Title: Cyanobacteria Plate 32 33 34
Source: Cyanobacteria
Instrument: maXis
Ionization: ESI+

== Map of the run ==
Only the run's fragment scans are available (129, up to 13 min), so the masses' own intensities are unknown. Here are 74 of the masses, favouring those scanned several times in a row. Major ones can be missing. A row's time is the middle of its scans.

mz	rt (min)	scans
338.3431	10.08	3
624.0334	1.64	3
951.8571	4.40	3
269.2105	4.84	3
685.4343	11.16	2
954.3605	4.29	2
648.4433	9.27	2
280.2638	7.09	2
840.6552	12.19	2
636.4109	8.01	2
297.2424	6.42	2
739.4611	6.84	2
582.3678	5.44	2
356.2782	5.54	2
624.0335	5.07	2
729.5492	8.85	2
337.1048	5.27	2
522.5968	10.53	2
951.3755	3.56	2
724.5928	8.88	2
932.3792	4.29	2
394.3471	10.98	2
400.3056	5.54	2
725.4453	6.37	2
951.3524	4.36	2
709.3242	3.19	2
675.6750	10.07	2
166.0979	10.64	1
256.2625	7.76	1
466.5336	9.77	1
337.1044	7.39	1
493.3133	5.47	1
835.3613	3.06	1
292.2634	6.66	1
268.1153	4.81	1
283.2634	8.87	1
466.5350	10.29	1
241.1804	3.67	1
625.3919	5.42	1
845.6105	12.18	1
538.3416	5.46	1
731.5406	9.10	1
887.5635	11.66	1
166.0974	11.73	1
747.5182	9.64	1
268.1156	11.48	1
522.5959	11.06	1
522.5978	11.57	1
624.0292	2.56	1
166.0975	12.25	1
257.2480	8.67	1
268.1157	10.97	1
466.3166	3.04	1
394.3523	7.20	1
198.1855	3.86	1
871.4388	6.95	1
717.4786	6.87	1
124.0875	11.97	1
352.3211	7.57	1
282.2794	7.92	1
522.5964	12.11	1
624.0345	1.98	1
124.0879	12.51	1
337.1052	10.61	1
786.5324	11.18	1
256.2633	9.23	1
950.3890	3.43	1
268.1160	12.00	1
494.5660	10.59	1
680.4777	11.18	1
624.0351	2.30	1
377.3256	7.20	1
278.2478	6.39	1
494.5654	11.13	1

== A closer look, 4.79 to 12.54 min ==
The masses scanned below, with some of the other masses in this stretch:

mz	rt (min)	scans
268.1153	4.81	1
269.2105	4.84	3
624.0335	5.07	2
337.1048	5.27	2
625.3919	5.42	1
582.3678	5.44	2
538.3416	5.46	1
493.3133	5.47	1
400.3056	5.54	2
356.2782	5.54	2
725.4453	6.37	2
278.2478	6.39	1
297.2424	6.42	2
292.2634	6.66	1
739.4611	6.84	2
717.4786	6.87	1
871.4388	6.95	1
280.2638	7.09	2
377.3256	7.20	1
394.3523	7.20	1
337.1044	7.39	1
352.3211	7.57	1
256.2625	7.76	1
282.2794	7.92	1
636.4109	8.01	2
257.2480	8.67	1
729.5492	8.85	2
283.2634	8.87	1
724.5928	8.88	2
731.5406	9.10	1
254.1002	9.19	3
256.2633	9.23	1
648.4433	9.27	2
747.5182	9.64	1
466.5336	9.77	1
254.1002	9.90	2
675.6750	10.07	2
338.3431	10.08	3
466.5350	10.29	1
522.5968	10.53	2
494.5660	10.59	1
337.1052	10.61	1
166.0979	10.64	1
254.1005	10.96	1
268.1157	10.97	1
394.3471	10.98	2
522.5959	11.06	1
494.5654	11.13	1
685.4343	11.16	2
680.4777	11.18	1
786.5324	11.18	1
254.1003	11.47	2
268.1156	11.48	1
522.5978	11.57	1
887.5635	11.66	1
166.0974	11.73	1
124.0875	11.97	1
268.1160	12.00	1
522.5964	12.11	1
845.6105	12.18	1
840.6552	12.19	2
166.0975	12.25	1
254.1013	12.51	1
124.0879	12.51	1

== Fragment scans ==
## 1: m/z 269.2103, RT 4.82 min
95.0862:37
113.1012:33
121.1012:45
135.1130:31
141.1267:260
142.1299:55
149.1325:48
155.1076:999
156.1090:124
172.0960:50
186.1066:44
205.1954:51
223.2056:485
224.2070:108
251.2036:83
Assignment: Composition C16H29O3+; not identified further. Confidence 0.95.
Peak assignments: m/z 121.1012 C9H13+; m/z 141.1267 C9H17O+; m/z 149.1325 C11H17+; m/z 155.1076 C9H15O2+; m/z 205.1954 C15H25+; m/z 223.2056 C15H27O+

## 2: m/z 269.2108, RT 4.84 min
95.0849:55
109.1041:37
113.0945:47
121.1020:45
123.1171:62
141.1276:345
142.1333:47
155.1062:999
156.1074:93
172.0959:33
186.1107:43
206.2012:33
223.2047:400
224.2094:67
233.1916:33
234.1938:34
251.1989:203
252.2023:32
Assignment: Composition C16H29O3+; not identified further. Confidence 0.95.
Peak assignments: m/z 95.0849 C7H11+; m/z 121.1020 C9H13+; m/z 123.1171 C9H15+; m/z 141.1276 C9H17O+; m/z 155.1062 C9H15O2+; m/z 223.2047 C15H27O+; m/z 251.1989 C16H27O2+

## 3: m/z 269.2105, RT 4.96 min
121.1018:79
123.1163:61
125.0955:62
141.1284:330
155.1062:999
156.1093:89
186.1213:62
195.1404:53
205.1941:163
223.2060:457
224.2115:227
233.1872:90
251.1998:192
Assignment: Composition C16H29O3+; not identified further. Confidence 0.95.
Peak assignments: m/z 121.1018 C9H13+; m/z 123.1163 C9H15+; m/z 125.0955 C8H13O+; m/z 155.1062 C9H15O2+; m/z 205.1941 C15H25+; m/z 223.2060 C15H27O+; m/z 251.1998 C16H27O2+

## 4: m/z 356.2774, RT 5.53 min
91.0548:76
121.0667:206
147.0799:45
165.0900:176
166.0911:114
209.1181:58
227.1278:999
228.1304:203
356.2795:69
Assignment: [M+NH4]+ of C20H34O4; best candidate, uncertain: CC(C)(C)CC(C)(C)c1ccc(OCCOCCOCCO)cc1. Confidence 0.62.
Peak assignments: m/z 91.0548 C7H7+; m/z 147.0799 C10H11O+; m/z 165.0900 C10H13O2+; m/z 227.1278 C12H19O4+; m/z 356.2795 C20H38NO4+ precursor
Ranked candidates for C20H34O4 [M+NH4]+: CC(C)(C)CC(C)(C)c1ccc(OCCOCCOCCO)cc1 0.62; CCCCCC(C)(C)c1ccc(OCCOCCOCCO)cc1 0.06; something else 0.32

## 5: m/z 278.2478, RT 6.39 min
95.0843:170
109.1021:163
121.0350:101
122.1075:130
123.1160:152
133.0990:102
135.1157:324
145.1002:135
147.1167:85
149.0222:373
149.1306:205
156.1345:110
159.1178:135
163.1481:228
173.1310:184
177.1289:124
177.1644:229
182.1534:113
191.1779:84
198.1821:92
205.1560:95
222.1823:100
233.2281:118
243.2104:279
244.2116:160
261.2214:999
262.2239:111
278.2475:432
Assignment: Tentatively the lipid FA 18:3 amide (C18H31NO, [M+H]+). Confidence 0.53.
Peak assignments: m/z 109.1021 C8H13+; m/z 123.1160 C9H15+; m/z 135.1157 C10H15+; m/z 145.1002 C11H13+; m/z 147.1167 C11H15+; m/z 163.1481 C12H19+; m/z 177.1644 C13H21+; m/z 182.1534 C11H20NO+; m/z 243.2104 C18H27+; m/z 261.2214 C18H29O+; m/z 278.2475 C18H32NO+ precursor

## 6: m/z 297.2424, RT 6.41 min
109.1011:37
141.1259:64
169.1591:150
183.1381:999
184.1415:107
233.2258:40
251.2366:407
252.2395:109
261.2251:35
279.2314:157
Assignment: Composition C18H33O3+; not identified further. Confidence 0.99.
Peak assignments: m/z 169.1591 C11H21O+; m/z 183.1381 C11H19O2+; m/z 251.2366 C17H31O+; m/z 279.2314 C18H31O2+

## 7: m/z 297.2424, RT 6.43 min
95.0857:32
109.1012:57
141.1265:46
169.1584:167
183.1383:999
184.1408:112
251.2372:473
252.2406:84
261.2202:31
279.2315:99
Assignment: Composition C18H33O3+; not identified further. Confidence 0.99.
Peak assignments: m/z 109.1012 C8H13+; m/z 141.1265 C9H17O+; m/z 169.1584 C11H21O+; m/z 183.1383 C11H19O2+; m/z 251.2372 C17H31O+; m/z 279.2315 C18H31O2+

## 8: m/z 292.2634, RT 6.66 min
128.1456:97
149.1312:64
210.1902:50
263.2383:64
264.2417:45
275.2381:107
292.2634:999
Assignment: Composition C19H34NO+; not identified further.

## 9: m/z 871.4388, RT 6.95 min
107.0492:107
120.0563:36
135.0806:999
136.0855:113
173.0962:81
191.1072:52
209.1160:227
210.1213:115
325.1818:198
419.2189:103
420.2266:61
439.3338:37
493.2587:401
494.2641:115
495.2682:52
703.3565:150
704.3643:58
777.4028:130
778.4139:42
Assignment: C54H63O10+; most likely C54H62O10 as [M+H]+. No structure assigned. Confidence 0.91. Class: Benzene and substituted derivatives.
Peak assignments: m/z 107.0492 C7H7O+; m/z 135.0806 C9H11O+; m/z 173.0962 C12H13O+; m/z 191.1072 C12H15O2+; m/z 209.1160 C12H17O3+; m/z 325.1818 C21H25O3+; m/z 419.2189 C27H31O4+; m/z 493.2587 C30H37O6+; m/z 777.4028 C48H57O9+
Ranked candidates for C54H62O10 [M+H]+: CC(C)(c1ccc(O)cc1)c1ccc(OCC(O)COc2ccc(C(C)(C)c3ccc(OCC(O)COc4ccc(C(C)(C)c5ccc(OCC(O)CO)cc5)cc4)cc3)cc2)cc1 (in silico) 0.19; something else 0.81

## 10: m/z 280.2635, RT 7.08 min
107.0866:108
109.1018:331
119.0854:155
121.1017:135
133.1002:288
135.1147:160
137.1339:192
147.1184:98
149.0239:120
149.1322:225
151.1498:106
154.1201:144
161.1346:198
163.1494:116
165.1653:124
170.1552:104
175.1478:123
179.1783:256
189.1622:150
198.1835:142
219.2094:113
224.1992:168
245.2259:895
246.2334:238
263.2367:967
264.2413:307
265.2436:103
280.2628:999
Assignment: Composition C18H34NO+; not identified further. Confidence 1.00.
Peak assignments: m/z 109.1018 C8H13+; m/z 119.0854 C9H11+; m/z 121.1017 C9H13+; m/z 133.1002 C10H13+; m/z 149.1322 C11H17+; m/z 179.1783 C13H23+; m/z 219.2094 C16H27+; m/z 245.2259 C18H29+; m/z 246.2334 C18H30+•; m/z 263.2367 C18H31O+; m/z 280.2628 C18H34NO+ precursor

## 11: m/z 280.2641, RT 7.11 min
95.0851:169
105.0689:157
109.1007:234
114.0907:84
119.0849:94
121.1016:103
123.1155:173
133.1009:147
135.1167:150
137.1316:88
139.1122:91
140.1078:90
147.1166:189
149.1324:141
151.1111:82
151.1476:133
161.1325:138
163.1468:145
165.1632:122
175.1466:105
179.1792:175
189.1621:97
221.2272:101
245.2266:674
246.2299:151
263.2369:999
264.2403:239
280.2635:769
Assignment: Tentative composition C18H34NO+. Confidence 0.89.
Peak assignments: m/z 95.0851 C7H11+; m/z 105.0689 C8H9+; m/z 109.1007 C8H13+; m/z 114.0907 C6H12NO+; m/z 119.0849 C9H11+; m/z 121.1016 C9H13+; m/z 133.1009 C10H13+; m/z 135.1167 C10H15+; m/z 137.1316 C10H17+; m/z 139.1122 C9H15O+; m/z 140.1078 C8H14NO+; m/z 147.1166 C11H15+; m/z 149.1324 C11H17+; m/z 151.1111 C10H15O+; m/z 151.1476 C11H19+; m/z 165.1632 C12H21+; m/z 179.1792 C13H23+; m/z 221.2272 C16H29+; m/z 245.2266 C18H29+; m/z 263.2369 C18H31O+; m/z 280.2635 C18H34NO+ precursor

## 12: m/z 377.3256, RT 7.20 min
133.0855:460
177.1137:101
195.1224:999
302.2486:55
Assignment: Tentatively 2-[2-[2-(2-tridecoxyethoxy)ethoxy]ethoxy]ethanol, CCCCCCCCCCCCCOCCOCCOCCOCCO or a related isomer (C21H44O5, [M+H]+). Confidence 0.56. Class: Organooxygen compounds.
Peak assignments: m/z 195.1224 C8H19O5+

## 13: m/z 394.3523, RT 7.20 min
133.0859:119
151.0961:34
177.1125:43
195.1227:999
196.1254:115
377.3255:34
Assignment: Comes out with scan 12, and together they fit one molecule, C21H44O5, as [M+H]+ there and [M+NH4]+ here. The ion is then C21H48NO5+.
Peak assignments: m/z 195.1227 C8H19O5+
Ranked candidates for C21H44O5 [M+NH4]+: 2-[2-[2-(2-tridecoxyethoxy)ethoxy]ethoxy]ethanol, CCCCCCCCCCCCCOCCOCCOCCOCCO 0.43; 2-[2-[2-(2-tridecan-7-yloxyethoxy)ethoxy]ethoxy]ethanol, CCCCCCC(CCCCCC)OCCOCCOCCOCCO 0.03; CCCCCCCCCCCC(C)OCCOCCOCCOCCO (in silico) 0.03; something else 0.51

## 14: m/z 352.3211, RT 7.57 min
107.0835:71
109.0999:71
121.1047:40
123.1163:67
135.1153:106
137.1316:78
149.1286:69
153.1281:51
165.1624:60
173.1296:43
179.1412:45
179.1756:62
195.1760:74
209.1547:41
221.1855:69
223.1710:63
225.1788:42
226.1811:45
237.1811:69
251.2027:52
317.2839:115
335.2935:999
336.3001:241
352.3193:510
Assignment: Composition C22H42NO2+; not identified further. A better scan would help confirm this. Confidence 0.94.
Peak assignments: m/z 123.1163 C9H15+; m/z 137.1316 C10H17+; m/z 153.1281 C10H17O+; m/z 209.1547 C13H21O2+; m/z 226.1811 C13H24NO2+; m/z 317.2839 C22H37O+; m/z 335.2935 C22H39O2+; m/z 352.3193 C22H42NO2+ precursor

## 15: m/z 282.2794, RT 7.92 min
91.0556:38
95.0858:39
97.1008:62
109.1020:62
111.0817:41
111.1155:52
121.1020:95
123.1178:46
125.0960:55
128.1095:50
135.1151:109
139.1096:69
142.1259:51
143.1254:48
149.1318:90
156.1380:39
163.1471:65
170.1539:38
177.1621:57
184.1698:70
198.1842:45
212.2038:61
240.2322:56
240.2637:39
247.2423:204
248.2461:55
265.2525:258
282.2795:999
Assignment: Composition C18H36NO+; not identified further. Confidence 1.00.
Peak assignments: m/z 95.0858 C7H11+; m/z 97.1008 C7H13+; m/z 109.1020 C8H13+; m/z 121.1020 C9H13+; m/z 123.1178 C9H15+; m/z 125.0960 C8H13O+; m/z 149.1318 C11H17+; m/z 156.1380 C9H18NO+; m/z 170.1539 C10H20NO+; m/z 184.1698 C11H22NO+; m/z 198.1842 C12H24NO+; m/z 240.2322 C15H30NO+; m/z 247.2423 C18H31+; m/z 265.2525 C18H33O+; m/z 282.2795 C18H36NO+ precursor

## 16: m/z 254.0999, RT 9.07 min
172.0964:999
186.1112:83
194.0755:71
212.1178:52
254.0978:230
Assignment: C10H17NNaO5+; most likely C10H17NO5 as [M+Na]+. No structure assigned. Confidence 0.90. Class: Carboxylic acids and derivatives.
Peak assignments: m/z 172.0964 C8H14NO3+; m/z 254.0978 C10H17NNaO5+ precursor
Ranked candidates for C10H17NO5 [M+Na]+: 2-[acetyl(2-acetyloxyethyl)amino]ethyl acetate, CC(=O)OCCN(CCOC(C)=O)C(C)=O 0.42; (2-acetamido-3-acetyloxybutyl) acetate, CC(=O)NC(COC(C)=O)C(C)OC(C)=O 0.04; CC(=O)OCC(COC(C)=O)N(C)C(C)=O (in silico) 0.03; something else 0.51

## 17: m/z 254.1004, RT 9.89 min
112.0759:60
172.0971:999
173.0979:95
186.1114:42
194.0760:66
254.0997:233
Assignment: C10H17NNaO5+; most likely C10H17NO5 as [M+Na]+. No structure assigned. Confidence 0.91. Class: Carboxylic acids and derivatives.
Peak assignments: m/z 112.0759 C6H10NO+; m/z 172.0971 C8H14NO3+; m/z 186.1114 C9H16NO3+; m/z 254.0997 C10H17NNaO5+ precursor
Ranked candidates for C10H17NO5 [M+Na]+: 2-[acetyl(2-acetyloxyethyl)amino]ethyl acetate, CC(=O)OCCN(CCOC(C)=O)C(C)=O 0.42; (2-acetamido-3-acetyloxybutyl) acetate, CC(=O)NC(COC(C)=O)C(C)OC(C)=O 0.04; CC(=O)OCC(COC(C)=O)N(C)C(C)=O (in silico) 0.03; something else 0.51

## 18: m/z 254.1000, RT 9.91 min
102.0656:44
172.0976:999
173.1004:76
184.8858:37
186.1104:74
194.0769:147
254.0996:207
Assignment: C10H17NNaO5+; most likely C10H17NO5 as [M+Na]+. No structure assigned. Confidence 0.91. Class: Carboxylic acids and derivatives.
Peak assignments: m/z 172.0976 C8H14NO3+; m/z 254.0996 C10H17NNaO5+ precursor
Ranked candidates for C10H17NO5 [M+Na]+: 2-[acetyl(2-acetyloxyethyl)amino]ethyl acetate, CC(=O)OCCN(CCOC(C)=O)C(C)=O 0.42; (2-acetamido-3-acetyloxybutyl) acetate, CC(=O)NC(COC(C)=O)C(C)OC(C)=O 0.04; CC(=O)OCC(COC(C)=O)N(C)C(C)=O (in silico) 0.03; something else 0.51

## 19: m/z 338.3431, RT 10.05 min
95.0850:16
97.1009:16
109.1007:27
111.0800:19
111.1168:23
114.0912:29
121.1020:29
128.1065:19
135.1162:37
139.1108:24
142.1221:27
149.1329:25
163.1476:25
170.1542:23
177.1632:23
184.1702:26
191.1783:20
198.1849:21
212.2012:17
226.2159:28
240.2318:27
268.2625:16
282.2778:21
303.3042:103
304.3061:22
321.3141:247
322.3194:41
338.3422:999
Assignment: Composition C22H44NO+; not identified further. Confidence 1.00. Class: Fatty Acyls.
Peak assignments: m/z 95.0850 C7H11+; m/z 97.1009 C7H13+; m/z 109.1007 C8H13+; m/z 111.0800 C7H11O+; m/z 111.1168 C8H15+; m/z 114.0912 C6H12NO+; m/z 121.1020 C9H13+; m/z 128.1065 C7H14NO+; m/z 135.1162 C10H15+; m/z 139.1108 C9H15O+; m/z 142.1221 C8H16NO+; m/z 149.1329 C11H17+; m/z 163.1476 C12H19+; m/z 170.1542 C10H20NO+; m/z 177.1632 C13H21+; m/z 184.1702 C11H22NO+; m/z 198.1849 C12H24NO+; m/z 212.2012 C13H26NO+; m/z 226.2159 C14H28NO+; m/z 240.2318 C15H30NO+; m/z 268.2625 C17H34NO+; m/z 282.2778 C18H36NO+; m/z 303.3042 C22H39+; m/z 321.3141 C22H41O+; m/z 338.3422 C22H44NO+ precursor

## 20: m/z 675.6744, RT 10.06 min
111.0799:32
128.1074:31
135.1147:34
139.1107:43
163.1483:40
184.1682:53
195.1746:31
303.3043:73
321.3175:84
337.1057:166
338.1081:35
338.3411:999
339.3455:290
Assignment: Composition C44H87N2O2+; not identified further. Confidence 0.99. Class: Fatty Acyls.
Peak assignments: m/z 139.1107 C9H15O+; m/z 184.1682 C11H22NO+; m/z 303.3043 C22H39+; m/z 338.3411 C22H44NO+

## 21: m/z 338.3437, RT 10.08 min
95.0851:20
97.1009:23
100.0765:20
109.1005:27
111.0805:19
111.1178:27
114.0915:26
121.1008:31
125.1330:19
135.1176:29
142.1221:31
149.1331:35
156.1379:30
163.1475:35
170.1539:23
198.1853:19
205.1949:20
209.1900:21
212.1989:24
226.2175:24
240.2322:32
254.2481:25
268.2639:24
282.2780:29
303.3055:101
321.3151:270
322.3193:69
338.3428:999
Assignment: Composition C22H44NO+; not identified further. Confidence 1.00. Class: Fatty Acyls.
Peak assignments: m/z 95.0851 C7H11+; m/z 97.1009 C7H13+; m/z 100.0765 C5H10NO+; m/z 109.1005 C8H13+; m/z 111.0805 C7H11O+; m/z 111.1178 C8H15+; m/z 114.0915 C6H12NO+; m/z 121.1008 C9H13+; m/z 125.1330 C9H17+; m/z 135.1176 C10H15+; m/z 142.1221 C8H16NO+; m/z 149.1331 C11H17+; m/z 156.1379 C9H18NO+; m/z 163.1475 C12H19+; m/z 170.1539 C10H20NO+; m/z 198.1853 C12H24NO+; m/z 209.1900 C14H25O+; m/z 226.2175 C14H28NO+; m/z 240.2322 C15H30NO+; m/z 254.2481 C16H32NO+; m/z 268.2639 C17H34NO+; m/z 282.2780 C18H36NO+; m/z 303.3055 C22H39+; m/z 321.3151 C22H41O+; m/z 338.3428 C22H44NO+ precursor

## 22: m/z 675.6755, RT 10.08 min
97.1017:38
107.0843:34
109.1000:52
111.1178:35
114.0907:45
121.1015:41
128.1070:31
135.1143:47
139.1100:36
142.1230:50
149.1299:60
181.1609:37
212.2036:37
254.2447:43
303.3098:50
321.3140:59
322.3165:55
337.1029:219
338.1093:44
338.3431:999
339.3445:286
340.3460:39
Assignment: Composition C44H87N2O2+; not identified further. Confidence 0.99. Class: Fatty Acyls.
Peak assignments: m/z 114.0907 C6H12NO+; m/z 121.1015 C9H13+; m/z 142.1230 C8H16NO+; m/z 321.3140 C22H41O+; m/z 338.3431 C22H44NO+

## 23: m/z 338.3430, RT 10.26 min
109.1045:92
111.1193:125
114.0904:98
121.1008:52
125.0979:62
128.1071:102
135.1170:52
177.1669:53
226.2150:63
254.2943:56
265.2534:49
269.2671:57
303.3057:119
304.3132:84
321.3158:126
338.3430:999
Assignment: [M+H]+ of FA 22:1 amide, C22H43NO. Confidence 0.93.
Peak assignments: m/z 114.0904 C6H12NO+; m/z 121.1008 C9H13+; m/z 128.1071 C7H14NO+; m/z 135.1170 C10H15+; m/z 226.2150 C14H28NO+; m/z 265.2534 C18H33O+; m/z 303.3057 C22H39+; m/z 321.3158 C22H41O+; m/z 338.3430 C22H44NO+ precursor

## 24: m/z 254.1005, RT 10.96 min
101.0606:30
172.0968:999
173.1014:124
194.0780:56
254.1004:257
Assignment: C10H17NNaO5+; most likely C10H17NO5 as [M+Na]+. No structure assigned. Confidence 0.91. Class: Carboxylic acids and derivatives.
Peak assignments: m/z 172.0968 C8H14NO3+; m/z 194.0780 C8H13NNaO3+; m/z 254.1004 C10H17NNaO5+ precursor
Ranked candidates for C10H17NO5 [M+Na]+: 2-[acetyl(2-acetyloxyethyl)amino]ethyl acetate, CC(=O)OCCN(CCOC(C)=O)C(C)=O 0.42; (2-acetamido-3-acetyloxybutyl) acetate, CC(=O)NC(COC(C)=O)C(C)OC(C)=O 0.04; CC(=O)OCC(COC(C)=O)N(C)C(C)=O (in silico) 0.03; something else 0.51

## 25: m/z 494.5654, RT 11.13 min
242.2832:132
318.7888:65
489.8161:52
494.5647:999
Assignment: Composition C34H72N+; not identified further. Confidence 0.96. Class: Organonitrogen compounds.
Peak assignments: m/z 242.2832 C16H36N+; m/z 494.5647 C34H72N+ precursor

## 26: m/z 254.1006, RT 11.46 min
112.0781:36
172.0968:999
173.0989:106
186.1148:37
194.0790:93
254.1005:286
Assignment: C10H17NNaO5+; most likely C10H17NO5 as [M+Na]+. No structure assigned. Confidence 0.91. Class: Carboxylic acids and derivatives.
Peak assignments: m/z 172.0968 C8H14NO3+; m/z 194.0790 C8H13NNaO3+; m/z 254.1005 C10H17NNaO5+ precursor
Ranked candidates for C10H17NO5 [M+Na]+: 2-[acetyl(2-acetyloxyethyl)amino]ethyl acetate, CC(=O)OCCN(CCOC(C)=O)C(C)=O 0.42; (2-acetamido-3-acetyloxybutyl) acetate, CC(=O)NC(COC(C)=O)C(C)OC(C)=O 0.04; CC(=O)OCC(COC(C)=O)N(C)C(C)=O (in silico) 0.03; something else 0.51

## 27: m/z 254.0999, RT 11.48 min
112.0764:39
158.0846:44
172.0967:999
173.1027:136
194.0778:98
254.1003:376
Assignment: C10H17NNaO5+; most likely C10H17NO5 as [M+Na]+. No structure assigned. Confidence 0.91. Class: Carboxylic acids and derivatives.
Peak assignments: m/z 172.0967 C8H14NO3+; m/z 194.0778 C8H13NNaO3+; m/z 254.1003 C10H17NNaO5+ precursor
Ranked candidates for C10H17NO5 [M+Na]+: 2-[acetyl(2-acetyloxyethyl)amino]ethyl acetate, CC(=O)OCCN(CCOC(C)=O)C(C)=O 0.42; (2-acetamido-3-acetyloxybutyl) acetate, CC(=O)NC(COC(C)=O)C(C)OC(C)=O 0.04; CC(=O)OCC(COC(C)=O)N(C)C(C)=O (in silico) 0.03; something else 0.51

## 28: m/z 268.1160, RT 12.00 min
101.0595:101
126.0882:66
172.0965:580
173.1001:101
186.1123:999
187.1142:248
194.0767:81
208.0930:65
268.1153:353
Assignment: C11H19NNaO5+; most likely C11H19NO5 as [M+Na]+. No structure assigned. Confidence 0.96. Class: Carboxylic acids and derivatives.
Peak assignments: m/z 101.0595 C5H9O2+; m/z 126.0882 C5H13NNaO+; m/z 172.0965 C8H14NO3+; m/z 186.1123 C9H16NO3+; m/z 208.0930 C9H15NNaO3+; m/z 268.1153 C11H19NNaO5+ precursor
Ranked candidates for C11H19NO5 [M+Na]+: CCC(=O)OCCN(CCOC(C)=O)C(C)=O (in silico) 0.11; 2-[formyl(2-propanoyloxyethyl)amino]ethyl propanoate, CCC(=O)OCCN(C=O)CCOC(=O)CC 0.09; something else 0.80

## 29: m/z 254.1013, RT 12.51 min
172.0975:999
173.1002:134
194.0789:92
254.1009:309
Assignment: C10H17NNaO5+; most likely C10H17NO5 as [M+Na]+. No structure assigned. Confidence 0.91. Class: Carboxylic acids and derivatives.
Peak assignments: m/z 172.0975 C8H14NO3+; m/z 194.0789 C8H13NNaO3+; m/z 254.1009 C10H17NNaO5+ precursor
Ranked candidates for C10H17NO5 [M+Na]+: 2-[acetyl(2-acetyloxyethyl)amino]ethyl acetate, CC(=O)OCCN(CCOC(C)=O)C(C)=O 0.42; (2-acetamido-3-acetyloxybutyl) acetate, CC(=O)NC(COC(C)=O)C(C)OC(C)=O 0.04; CC(=O)OCC(COC(C)=O)N(C)C(C)=O (in silico) 0.03; something else 0.51

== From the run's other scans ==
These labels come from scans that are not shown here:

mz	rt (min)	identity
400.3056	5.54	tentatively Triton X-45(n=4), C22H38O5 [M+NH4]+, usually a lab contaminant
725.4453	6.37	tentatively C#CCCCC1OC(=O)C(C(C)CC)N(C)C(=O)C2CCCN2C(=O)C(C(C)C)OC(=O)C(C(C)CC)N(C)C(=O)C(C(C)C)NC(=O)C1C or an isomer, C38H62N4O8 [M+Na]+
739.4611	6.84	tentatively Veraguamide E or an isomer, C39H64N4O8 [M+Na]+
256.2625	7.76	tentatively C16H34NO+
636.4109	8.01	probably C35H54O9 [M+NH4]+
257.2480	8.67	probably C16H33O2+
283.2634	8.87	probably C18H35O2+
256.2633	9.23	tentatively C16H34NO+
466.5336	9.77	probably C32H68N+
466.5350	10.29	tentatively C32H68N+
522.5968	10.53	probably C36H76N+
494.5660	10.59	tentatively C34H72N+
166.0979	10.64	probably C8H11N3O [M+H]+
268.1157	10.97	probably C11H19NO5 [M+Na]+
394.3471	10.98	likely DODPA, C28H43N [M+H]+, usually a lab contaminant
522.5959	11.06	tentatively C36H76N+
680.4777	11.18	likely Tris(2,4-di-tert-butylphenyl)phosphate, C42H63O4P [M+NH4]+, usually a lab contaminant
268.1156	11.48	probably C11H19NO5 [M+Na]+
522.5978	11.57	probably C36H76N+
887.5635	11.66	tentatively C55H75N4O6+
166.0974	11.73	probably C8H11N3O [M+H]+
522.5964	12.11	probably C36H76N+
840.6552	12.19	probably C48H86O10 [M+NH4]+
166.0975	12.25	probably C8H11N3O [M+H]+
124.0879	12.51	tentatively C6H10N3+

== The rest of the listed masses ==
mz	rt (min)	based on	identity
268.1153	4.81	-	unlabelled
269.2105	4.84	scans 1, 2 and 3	C16H29O3+
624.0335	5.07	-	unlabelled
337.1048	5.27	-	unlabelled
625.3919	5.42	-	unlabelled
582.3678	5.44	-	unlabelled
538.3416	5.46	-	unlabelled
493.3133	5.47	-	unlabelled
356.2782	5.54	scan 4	tentatively CC(C)(C)CC(C)(C)c1ccc(OCCOCCOCCO)cc1, C20H34O4 [M+NH4]+, usually a lab contaminant
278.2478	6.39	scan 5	tentatively FA 18:3 amide, C18H31NO [M+H]+
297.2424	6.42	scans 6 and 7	C18H33O3+
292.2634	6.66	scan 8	probably C19H34NO+
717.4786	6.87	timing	probably [M+H]+ of the molecule that gives 739.4611 (tentatively Veraguamide E or an isomer)
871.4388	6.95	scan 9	probably C54H62O10 [M+H]+
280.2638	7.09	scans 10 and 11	C18H34NO+
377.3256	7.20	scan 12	tentatively 2-[2-[2-(2-tridecoxyethoxy)ethoxy]ethoxy]ethanol or an isomer, C21H44O5 [M+H]+, usually a lab contaminant
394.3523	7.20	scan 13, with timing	probably [M+NH4]+ of the molecule that gives 377.3256 (C21H44O5), usually a lab contaminant
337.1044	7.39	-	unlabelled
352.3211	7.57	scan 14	probably C22H42NO2+
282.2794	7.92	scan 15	C18H36NO+
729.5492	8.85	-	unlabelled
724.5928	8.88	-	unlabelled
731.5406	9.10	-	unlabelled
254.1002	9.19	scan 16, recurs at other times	probably C10H17NO5 [M+Na]+ (perhaps background, or a peak's tail)
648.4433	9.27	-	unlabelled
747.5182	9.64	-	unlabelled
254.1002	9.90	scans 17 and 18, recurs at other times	probably C10H17NO5 [M+Na]+ (perhaps background, or a peak's tail)
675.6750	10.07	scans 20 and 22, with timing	probably [2M+H]+ of the molecule that gives 338.3431 (FA 22:1 amide), usually a lab contaminant
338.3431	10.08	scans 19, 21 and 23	FA 22:1 amide, C22H43NO [M+H]+, usually a lab contaminant
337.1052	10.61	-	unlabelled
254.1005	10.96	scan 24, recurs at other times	probably C10H17NO5 [M+Na]+ (perhaps background, or a peak's tail)
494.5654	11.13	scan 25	C34H72N+
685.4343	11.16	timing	probably [M+Na]+ of the molecule that gives 680.4777 (likely Tris(2,4-di-tert-butylphenyl)phosphate), usually a lab contaminant
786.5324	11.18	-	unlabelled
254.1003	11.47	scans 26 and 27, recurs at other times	probably C10H17NO5 [M+Na]+ (perhaps background, or a peak's tail)
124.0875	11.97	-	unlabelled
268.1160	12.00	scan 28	probably C11H19NO5 [M+Na]+
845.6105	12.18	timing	probably [M+Na]+ of the molecule that gives 840.6552 (C48H86O10)
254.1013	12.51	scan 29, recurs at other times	probably C10H17NO5 [M+Na]+ (perhaps background, or a peak's tail)

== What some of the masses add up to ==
- At 6.84 min, 2 masses probably come from one molecule, tentatively Veraguamide E or an isomer (C39H64N4O8): 739.4611 [M+Na]+ and 717.4786 [M+H]+.
- At 7.20 min, 2 masses probably come from one molecule, tentatively 2-[2-[2-(2-tridecoxyethoxy)ethoxy]ethoxy]ethanol or an isomer (C21H44O5), usually a lab contaminant: 377.3256 [M+H]+ and 394.3523 [M+NH4]+.
- At 10.08 min, 2 masses probably come from one molecule, FA 22:1 amide (C22H43NO), usually a lab contaminant: 338.3431 [M+H]+ and 675.6750 [2M+H]+.
- At 11.18 min, 2 masses probably come from one molecule, likely Tris(2,4-di-tert-butylphenyl)phosphate (C42H63O4P), usually a lab contaminant: 680.4777 [M+NH4]+ and 685.4343 [M+Na]+.
- At 12.19 min, 2 masses probably come from one molecule, C48H86O10: 840.6552 [M+NH4]+ and 845.6105 [M+Na]+.